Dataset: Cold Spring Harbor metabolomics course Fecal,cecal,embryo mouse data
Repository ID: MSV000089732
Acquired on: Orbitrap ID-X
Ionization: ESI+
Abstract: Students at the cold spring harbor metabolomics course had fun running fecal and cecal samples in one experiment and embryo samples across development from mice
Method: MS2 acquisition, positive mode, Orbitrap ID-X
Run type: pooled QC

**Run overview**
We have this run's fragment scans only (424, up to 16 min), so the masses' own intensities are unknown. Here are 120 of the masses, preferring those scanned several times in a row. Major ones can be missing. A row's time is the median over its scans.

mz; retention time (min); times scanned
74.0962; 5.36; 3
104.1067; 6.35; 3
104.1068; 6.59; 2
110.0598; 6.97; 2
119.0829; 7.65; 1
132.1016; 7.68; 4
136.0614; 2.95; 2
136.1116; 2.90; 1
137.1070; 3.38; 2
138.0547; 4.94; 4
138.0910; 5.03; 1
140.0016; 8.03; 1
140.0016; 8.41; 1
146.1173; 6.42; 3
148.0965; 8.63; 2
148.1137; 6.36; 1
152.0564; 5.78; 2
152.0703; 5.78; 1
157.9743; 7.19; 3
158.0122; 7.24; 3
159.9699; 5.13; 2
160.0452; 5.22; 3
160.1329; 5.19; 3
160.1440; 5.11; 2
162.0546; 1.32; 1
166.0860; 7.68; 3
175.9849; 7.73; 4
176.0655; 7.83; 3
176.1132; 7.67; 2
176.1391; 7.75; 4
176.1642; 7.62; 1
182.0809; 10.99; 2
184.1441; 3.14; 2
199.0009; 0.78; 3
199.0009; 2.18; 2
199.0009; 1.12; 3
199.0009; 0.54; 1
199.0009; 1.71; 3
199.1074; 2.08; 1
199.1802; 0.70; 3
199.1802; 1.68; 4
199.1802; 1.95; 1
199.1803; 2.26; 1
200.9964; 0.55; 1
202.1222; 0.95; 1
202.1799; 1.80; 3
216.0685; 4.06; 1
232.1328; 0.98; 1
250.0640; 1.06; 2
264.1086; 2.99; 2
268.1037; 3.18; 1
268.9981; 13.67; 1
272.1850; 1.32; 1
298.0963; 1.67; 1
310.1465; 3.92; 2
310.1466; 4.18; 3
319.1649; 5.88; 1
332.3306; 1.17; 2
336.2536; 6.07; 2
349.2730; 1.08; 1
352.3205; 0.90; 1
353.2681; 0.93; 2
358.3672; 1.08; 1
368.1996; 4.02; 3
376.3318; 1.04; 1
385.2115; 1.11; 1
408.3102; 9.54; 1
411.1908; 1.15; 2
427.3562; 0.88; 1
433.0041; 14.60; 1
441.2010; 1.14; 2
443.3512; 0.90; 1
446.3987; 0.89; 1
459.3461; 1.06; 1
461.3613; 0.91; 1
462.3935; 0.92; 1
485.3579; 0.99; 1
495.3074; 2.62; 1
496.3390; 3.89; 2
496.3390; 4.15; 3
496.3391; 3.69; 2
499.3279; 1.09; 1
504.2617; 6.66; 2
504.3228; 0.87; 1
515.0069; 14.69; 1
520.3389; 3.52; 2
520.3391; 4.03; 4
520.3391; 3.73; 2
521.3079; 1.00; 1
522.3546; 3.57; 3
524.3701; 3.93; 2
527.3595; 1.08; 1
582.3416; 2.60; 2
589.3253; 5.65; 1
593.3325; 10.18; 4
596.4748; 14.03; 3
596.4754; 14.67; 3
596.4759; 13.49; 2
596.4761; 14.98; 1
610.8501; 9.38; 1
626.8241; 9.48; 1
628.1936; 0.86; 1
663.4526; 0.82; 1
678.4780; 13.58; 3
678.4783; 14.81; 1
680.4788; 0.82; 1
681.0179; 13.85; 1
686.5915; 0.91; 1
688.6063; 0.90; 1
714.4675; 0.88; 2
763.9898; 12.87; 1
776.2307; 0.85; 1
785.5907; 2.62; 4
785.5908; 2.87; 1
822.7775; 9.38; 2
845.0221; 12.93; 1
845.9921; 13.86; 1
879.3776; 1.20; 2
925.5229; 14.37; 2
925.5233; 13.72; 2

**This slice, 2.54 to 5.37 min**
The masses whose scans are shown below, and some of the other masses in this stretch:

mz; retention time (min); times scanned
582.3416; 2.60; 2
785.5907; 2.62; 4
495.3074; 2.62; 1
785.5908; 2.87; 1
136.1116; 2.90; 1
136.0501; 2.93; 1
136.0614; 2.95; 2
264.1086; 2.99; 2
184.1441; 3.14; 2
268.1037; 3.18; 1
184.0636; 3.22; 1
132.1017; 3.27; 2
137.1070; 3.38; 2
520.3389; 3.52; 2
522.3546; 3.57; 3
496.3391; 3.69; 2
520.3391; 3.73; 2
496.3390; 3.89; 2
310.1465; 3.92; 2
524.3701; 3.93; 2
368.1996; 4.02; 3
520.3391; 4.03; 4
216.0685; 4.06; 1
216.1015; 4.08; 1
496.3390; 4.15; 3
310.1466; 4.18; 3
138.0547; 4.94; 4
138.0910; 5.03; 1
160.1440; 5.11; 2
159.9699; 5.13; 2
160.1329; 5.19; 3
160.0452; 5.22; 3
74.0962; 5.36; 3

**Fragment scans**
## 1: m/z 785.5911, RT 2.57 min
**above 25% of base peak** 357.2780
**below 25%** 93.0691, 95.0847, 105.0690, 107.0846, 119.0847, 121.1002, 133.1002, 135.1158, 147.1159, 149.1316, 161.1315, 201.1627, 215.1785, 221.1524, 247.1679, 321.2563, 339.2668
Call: Ion formula C48H81O8+; adduct and structure open.

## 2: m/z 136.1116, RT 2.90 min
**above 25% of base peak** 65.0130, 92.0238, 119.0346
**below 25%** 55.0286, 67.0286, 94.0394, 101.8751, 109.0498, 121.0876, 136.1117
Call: Ion formula C9H14N+; adduct and structure open. Some main peaks are unassigned, so the spectrum may be mixed.

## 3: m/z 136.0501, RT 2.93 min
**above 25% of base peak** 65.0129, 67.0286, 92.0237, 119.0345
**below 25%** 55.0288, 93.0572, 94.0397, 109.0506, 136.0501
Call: Precursor loses C2H2O to 94.0397. Fragments with one fitting formula: 94.0397 C4H4N3+, 92.0237 C4H2N3+, 67.0286 C3H3N2+, 55.0288 C2H3N2+. No formula scored well. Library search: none.

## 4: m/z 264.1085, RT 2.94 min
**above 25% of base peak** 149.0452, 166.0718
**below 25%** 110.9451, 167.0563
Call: Ion C11H14N5O3+, likely [M+H]+ of C11H13N5O3; structure open. Confidence 0.83.
Assigned peaks:
m/z 149.0452 C6H5N4O+
m/z 166.0718 C6H8N5O+ (loss of C5H6O2)

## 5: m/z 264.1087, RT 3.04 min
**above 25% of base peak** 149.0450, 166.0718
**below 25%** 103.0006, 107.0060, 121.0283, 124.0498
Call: Ion C11H14N5O3+, likely [M+H]+ of C11H13N5O3; structure open. Confidence 0.80.
Assigned peaks:
m/z 121.0283 C7H5O2+
m/z 124.0498 C5H6N3O+
m/z 149.0450 C6H5N4O+
m/z 166.0718 C6H8N5O+ (loss of C5H6O2)

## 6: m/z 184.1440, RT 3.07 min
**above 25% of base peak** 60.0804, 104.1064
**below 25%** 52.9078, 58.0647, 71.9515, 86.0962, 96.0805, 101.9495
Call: [M]+ of C9H18N3O; best candidate, uncertain: 2-(1H-imidazol-5-ylmethoxy)ethyl-trimethylazanium, C[N+](C)(C)CCOCc1cnc[nH]1. Confidence 0.53.
Possible structures for C9H18N3O [M]+ (probability):
2-(1H-imidazol-5-ylmethoxy)ethyl-trimethylazanium, C[N+](C)(C)CCOCc1cnc[nH]1 (0.53)
not listed (0.47)
Assigned peaks:
m/z 58.0647 C3H8N+
m/z 60.0804 C3H10N+
m/z 86.0962 C5H12N+ (loss of C4H6N2O)
m/z 96.0805 C6H10N+ (loss of C3H8N2O)
m/z 104.1064 C5H14NO+ (loss of C4H4N2)

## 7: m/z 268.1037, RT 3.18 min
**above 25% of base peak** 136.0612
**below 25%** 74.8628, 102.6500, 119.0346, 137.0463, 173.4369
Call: [M+H]+ of C10H13N5O4, probably Adenosine, Nc1ncnc2c1ncn2C1OC(CO)C(O)C1O. Confidence 0.84.
Possible structures for C10H13N5O4 [M+H]+ (probability):
Adenosine, Nc1ncnc2c1ncn2C1OC(CO)C(O)C1O (0.84)
not listed (0.16)
Assigned peaks:
m/z 119.0346 C5H3N4+
m/z 136.0612 C5H6N5+ protonated adenine

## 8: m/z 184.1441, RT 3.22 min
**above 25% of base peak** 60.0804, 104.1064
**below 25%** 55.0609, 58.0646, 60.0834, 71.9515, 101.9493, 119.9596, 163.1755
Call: [M]+ of C9H18N3O; best candidate, uncertain: 2-(1H-imidazol-5-ylmethoxy)ethyl-trimethylazanium, C[N+](C)(C)CCOCc1cnc[nH]1. Confidence 0.52.
Possible structures for C9H18N3O [M]+ (probability):
2-(1H-imidazol-5-ylmethoxy)ethyl-trimethylazanium, C[N+](C)(C)CCOCc1cnc[nH]1 (0.52)
not listed (0.48)
Assigned peaks:
m/z 58.0646 C3H8N+
m/z 60.0804 C3H10N+
m/z 104.1064 C5H14NO+ (loss of C4H4N2)

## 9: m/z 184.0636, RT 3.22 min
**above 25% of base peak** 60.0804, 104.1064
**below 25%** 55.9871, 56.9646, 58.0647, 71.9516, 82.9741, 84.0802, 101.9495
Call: [M]+ of C5H14NO4S; best candidate, uncertain: choline sulfate, C[N+](C)(C)CCOS(=O)(=O)[O-]. Confidence 0.66.
Possible structures for C5H13NO4S [M]+ (probability):
choline sulfate, C[N+](C)(C)CCOS(=O)(=O)[O-] (0.66)
not listed (0.34)
Assigned peaks:
m/z 58.0647 C3H8N+
m/z 60.0804 C3H10N+
m/z 84.0802 C5H10N+
m/z 104.1064 C5H14NO+ (loss of SO3)

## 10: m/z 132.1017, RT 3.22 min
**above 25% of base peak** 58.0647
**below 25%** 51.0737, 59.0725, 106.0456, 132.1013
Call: Ion C6H14NO2+, likely [M+H]+ of C6H13NO2; structure open. Confidence 0.94.
Possible structures for C6H13NO2 [M+H]+ (probability):
Alanine betaine, CC(C(=O)[O-])[N+](C)(C)C (0.12)
not listed (0.88)
Assigned peaks:
m/z 58.0647 C3H8N+ (loss of C3H6O2)
m/z 132.1013 C6H14NO2+ (precursor)

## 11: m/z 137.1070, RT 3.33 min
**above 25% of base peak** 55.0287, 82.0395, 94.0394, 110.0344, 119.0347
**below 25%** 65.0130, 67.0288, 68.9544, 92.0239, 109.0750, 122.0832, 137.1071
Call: Ion formula probably C8H13N2+.

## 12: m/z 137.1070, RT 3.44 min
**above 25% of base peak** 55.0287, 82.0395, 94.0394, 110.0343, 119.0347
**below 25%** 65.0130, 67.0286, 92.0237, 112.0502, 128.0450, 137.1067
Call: Ion formula probably C8H13N2+.

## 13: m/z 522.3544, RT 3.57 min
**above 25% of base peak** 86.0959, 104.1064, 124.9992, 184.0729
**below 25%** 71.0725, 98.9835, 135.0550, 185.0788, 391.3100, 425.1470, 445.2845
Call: Level 3: LPC 18:1 | C26H52NO7P | [M+H]+. The chain is known only by its carbons and double bonds.
Assigned peaks:
m/z 86.0959 C5H12N+
m/z 98.9835 H4O4P+
m/z 104.1064 C5H14NO+
m/z 124.9992 C2H6O4P+
m/z 184.0729 C5H15NO4P+

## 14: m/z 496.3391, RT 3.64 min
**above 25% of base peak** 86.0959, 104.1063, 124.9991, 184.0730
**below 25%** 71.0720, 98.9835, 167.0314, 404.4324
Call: Fragments are those of a lysophosphatidylcholine. Mass fits LPC 16:0, C24H50NO7P, as [M+H]+. Branching and the place of the chain on the backbone are not determined.
Assigned peaks:
m/z 86.0959 C5H12N+
m/z 98.9835 H4O4P+
m/z 104.1063 C5H14NO+
m/z 124.9991 C2H6O4P+
m/z 184.0730 C5H15NO4P+

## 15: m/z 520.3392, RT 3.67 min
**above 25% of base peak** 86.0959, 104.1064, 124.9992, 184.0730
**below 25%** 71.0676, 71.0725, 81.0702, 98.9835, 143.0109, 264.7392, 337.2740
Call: [M+H]+ of LPC 18:2, C26H50NO7P (rule-based lipid annotation).
Assigned peaks:
m/z 86.0959 C5H12N+
m/z 98.9835 H4O4P+
m/z 104.1064 C5H14NO+
m/z 124.9992 C2H6O4P+
m/z 184.0730 C5H15NO4P+

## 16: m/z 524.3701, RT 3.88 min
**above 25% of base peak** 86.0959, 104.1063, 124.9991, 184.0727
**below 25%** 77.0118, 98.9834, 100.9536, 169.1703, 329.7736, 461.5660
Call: lysophosphatidylcholine; LPC 18:0; C26H54NO7P; [M+H]+. The spectrum gives chain length, not branching or attachment site.
Assigned peaks:
m/z 86.0959 C5H12N+
m/z 98.9834 H4O4P+
m/z 104.1063 C5H14NO+
m/z 124.9991 C2H6O4P+
m/z 184.0727 C5H15NO4P+

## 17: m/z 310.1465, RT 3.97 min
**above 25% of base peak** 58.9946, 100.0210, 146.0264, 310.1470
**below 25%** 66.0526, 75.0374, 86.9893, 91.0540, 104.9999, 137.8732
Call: Level 4: C16H24NO3S+.
Assigned peaks:
m/z 58.9946 C2H3S+
m/z 86.9893 C3H3OS+
m/z 100.0210 C4H6NS+
m/z 104.9999 C3H5O2S+
m/z 146.0264 C5H8NO2S+
m/z 310.1470 C16H24NO3S+ (precursor)

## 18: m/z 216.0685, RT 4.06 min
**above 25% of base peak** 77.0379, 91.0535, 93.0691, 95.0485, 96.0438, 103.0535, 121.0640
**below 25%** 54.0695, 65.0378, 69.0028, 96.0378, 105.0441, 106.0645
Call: Ion C9H14NO3S+, likely [M+H]+ of C9H13NO3S; structure open. Confidence 0.95.
Possible structures for C9H13NO3S [M+H]+ (probability):
N-[2-(4-hydroxyphenyl)ethyl]methanesulfonamide, CS(=O)(=O)NCCc1ccc(O)cc1 (0.11)
N-(4,5,6,7-tetrahydro-1-benzofuran-4-yl)methanesulfonamide, CS(=O)(=O)NC1CCCc2occc21 (0.06)
2-(4-hydroxyphenyl)-N-methylethanesulfonamide, CNS(=O)(=O)CCc1ccc(O)cc1 (0.03)
not listed (0.80)
Assigned peaks:
m/z 65.0378 C5H5+
m/z 77.0379 C6H5+
m/z 91.0535 C7H7+
m/z 93.0691 C7H9+
m/z 95.0485 C6H7O+
m/z 96.0438 C5H6NO+
m/z 103.0535 C8H7+
m/z 106.0645 C7H8N+
m/z 121.0640 C8H9O+ (loss of CH5NO2S)

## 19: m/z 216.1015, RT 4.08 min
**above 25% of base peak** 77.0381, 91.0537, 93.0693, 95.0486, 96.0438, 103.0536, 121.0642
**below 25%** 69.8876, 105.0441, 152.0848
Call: Ion C13H14NO2+, likely [M+H]+ of C13H13NO2; structure open. Confidence 0.70.
Assigned peaks:
m/z 77.0381 C6H5+
m/z 91.0537 C7H7+
m/z 93.0693 C7H9+
m/z 95.0486 C6H7O+
m/z 96.0438 C5H6NO+
m/z 103.0536 C8H7+
m/z 121.0642 C8H9O+ (loss of C5H5NO)

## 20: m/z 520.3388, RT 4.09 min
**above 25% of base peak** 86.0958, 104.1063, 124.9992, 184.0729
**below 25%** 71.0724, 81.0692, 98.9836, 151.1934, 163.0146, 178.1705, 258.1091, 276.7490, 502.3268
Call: [M+H]+ of LPC 18:2, C26H50NO7P (rule-based lipid annotation).
Assigned peaks:
m/z 86.0958 C5H12N+
m/z 98.9836 H4O4P+
m/z 104.1063 C5H14NO+
m/z 124.9992 C2H6O4P+
m/z 184.0729 C5H15NO4P+

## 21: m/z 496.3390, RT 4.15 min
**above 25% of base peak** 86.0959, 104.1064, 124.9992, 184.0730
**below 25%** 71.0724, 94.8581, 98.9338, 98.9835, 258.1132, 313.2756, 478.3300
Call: LPC 16:0, C24H50NO7P, [M+H]+; lysophosphatidylcholine by its class-specific fragments.
Assigned peaks:
m/z 86.0959 C5H12N+
m/z 98.9835 H4O4P+
m/z 104.1064 C5H14NO+
m/z 124.9992 C2H6O4P+
m/z 184.0730 C5H15NO4P+

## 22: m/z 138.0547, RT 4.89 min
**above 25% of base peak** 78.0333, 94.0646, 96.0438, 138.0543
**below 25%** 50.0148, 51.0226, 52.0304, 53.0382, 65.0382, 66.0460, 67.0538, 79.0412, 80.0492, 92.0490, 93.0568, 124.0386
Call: Formula C7H7NO2, ion [M+H]+. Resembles Homarine (C[n+]1ccccc1C(=O)[O-]) but not peak for peak; possibly an isomer.
Assigned peaks:
m/z 53.0382 C4H5+ (loss of C3H3NO2)
m/z 67.0538 C5H7+ (loss of C2HNO2)
m/z 78.0333 C5H4N+ (loss of C2H4O2)
m/z 94.0646 C6H8N+ (loss of CO2)
m/z 96.0438 C5H6NO+ (loss of C2H2O)
m/z 124.0386 C6H6NO2+ (loss of CH2)
m/z 138.0543 C7H8NO2+ (precursor)

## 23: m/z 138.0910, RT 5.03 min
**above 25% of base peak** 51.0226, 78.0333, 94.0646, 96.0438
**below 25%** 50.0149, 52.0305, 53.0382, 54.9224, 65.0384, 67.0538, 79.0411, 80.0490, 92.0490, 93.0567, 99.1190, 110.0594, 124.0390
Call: Ion formula C8H12NO+; adduct and structure open. Confidence 0.99.
Possible structures for C8H12NO [M]+ (probability):
1-(1-methylpyridin-1-ium-2-yl)ethanol, CC(O)c1cccc[n+]1C (0.17)
not listed (0.83)
Assigned peaks:
m/z 51.0226 C4H3+ (loss of C4H9NO)
m/z 53.0382 C4H5+ (loss of C4H7NO)
m/z 65.0384 C5H5+ (loss of C3H7NO)
m/z 67.0538 C5H7+ (loss of C3H5NO)
m/z 78.0333 C5H4N+ (loss of C3H8O)
m/z 79.0411 C5H5N+•
m/z 80.0490 C5H6N+ (loss of C3H6O)
m/z 93.0567 C6H7N+•
m/z 94.0646 C6H8N+ (loss of C2H4O)
m/z 96.0438 C5H6NO+ (loss of C3H6)

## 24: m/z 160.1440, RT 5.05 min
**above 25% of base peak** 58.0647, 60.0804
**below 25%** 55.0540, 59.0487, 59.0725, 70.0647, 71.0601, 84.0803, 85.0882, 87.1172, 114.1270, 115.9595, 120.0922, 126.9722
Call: Ion formula probably C7H18N3O+. Confidence 0.70.
Assigned peaks:
m/z 55.0540 C4H7+
m/z 58.0647 C3H8N+
m/z 59.0487 C3H7O+
m/z 60.0804 C3H10N+
m/z 71.0601 C3H7N2+ (loss of C4H11NO)

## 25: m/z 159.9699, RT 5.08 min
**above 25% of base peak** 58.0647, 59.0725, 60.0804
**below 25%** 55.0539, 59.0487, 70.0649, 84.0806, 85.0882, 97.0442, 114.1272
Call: No formula scored well. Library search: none.

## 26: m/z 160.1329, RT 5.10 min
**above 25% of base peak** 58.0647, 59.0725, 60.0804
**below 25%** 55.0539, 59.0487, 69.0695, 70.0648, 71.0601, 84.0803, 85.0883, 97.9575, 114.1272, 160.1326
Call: Ion formula C8H18NO2+; adduct and structure open. Confidence 1.00.
Assigned peaks:
m/z 55.0539 C4H7+
m/z 58.0647 C3H8N+
m/z 59.0487 C3H7O+
m/z 60.0804 C3H10N+
m/z 70.0648 C4H8N+ (loss of C4H10O2)
m/z 84.0803 C5H10N+ (loss of C3H8O2)
m/z 114.1272 C7H16N+ (loss of CH2O2)
m/z 160.1326 C8H18NO2+ (precursor)

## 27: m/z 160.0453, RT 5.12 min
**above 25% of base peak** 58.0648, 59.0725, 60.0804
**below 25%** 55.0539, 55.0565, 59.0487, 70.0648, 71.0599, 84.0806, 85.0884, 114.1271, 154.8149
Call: No formula scored well. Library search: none.

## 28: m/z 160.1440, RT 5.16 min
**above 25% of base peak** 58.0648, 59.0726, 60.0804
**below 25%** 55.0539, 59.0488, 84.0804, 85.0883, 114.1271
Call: Ion formula probably C7H18N3O+. Confidence 0.70.
Assigned peaks:
m/z 55.0539 C4H7+
m/z 58.0648 C3H8N+
m/z 59.0488 C3H7O+
m/z 60.0804 C3H10N+

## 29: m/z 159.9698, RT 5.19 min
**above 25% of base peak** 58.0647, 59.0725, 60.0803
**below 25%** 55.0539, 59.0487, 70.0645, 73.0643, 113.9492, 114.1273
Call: No formula scored well. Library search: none.

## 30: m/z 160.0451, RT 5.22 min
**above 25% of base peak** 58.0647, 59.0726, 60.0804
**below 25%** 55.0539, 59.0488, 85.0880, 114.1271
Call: No formula scored well. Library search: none.

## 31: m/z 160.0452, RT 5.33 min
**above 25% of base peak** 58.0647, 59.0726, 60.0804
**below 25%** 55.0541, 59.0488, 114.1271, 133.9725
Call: No formula scored well. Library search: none.

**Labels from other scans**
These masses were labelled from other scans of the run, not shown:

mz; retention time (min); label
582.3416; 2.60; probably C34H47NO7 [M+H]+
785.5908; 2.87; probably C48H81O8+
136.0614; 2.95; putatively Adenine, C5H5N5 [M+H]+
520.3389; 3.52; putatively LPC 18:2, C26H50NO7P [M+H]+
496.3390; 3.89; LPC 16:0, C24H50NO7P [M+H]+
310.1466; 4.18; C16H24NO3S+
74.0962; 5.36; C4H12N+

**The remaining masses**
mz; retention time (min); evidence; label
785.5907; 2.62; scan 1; probably C48H81O8+
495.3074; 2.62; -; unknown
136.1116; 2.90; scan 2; probably C9H14N+ (the spectrum may be mixed)
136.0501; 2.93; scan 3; unknown
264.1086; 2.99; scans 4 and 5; probably C11H13N5O3 [M+H]+
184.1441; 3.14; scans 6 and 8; tentatively 2-(1H-imidazol-5-ylmethoxy)ethyl-trimethylazanium, C9H18N3O [M]+
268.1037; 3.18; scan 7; likely Adenosine, C10H13N5O4 [M+H]+
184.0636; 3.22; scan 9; tentatively choline sulfate, C5H14NO4S [M]+
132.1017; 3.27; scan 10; probably C6H13NO2 [M+H]+
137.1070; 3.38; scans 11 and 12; tentatively C8H13N2+
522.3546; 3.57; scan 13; LPC 18:1, C26H52NO7P [M+H]+
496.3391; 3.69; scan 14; LPC 16:0, C24H50NO7P [M+H]+
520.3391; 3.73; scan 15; LPC 18:2, C26H50NO7P [M+H]+
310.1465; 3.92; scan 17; C16H24NO3S+
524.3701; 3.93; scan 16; LPC 18:0, C26H54NO7P [M+H]+
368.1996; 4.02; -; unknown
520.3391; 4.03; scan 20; LPC 18:2, C26H50NO7P [M+H]+
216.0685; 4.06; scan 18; probably C9H13NO3S [M+H]+
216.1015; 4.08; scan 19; probably C13H13NO2 [M+H]+
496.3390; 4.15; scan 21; LPC 16:0, C24H50NO7P [M+H]+
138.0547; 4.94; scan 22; tentatively Homarine or an isomer, C7H7NO2 [M+H]+
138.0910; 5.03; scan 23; C8H12NO+
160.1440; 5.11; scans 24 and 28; tentatively C7H18N3O+
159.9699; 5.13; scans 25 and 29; unknown
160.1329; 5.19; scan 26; C8H18NO2+
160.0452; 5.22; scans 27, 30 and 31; unknown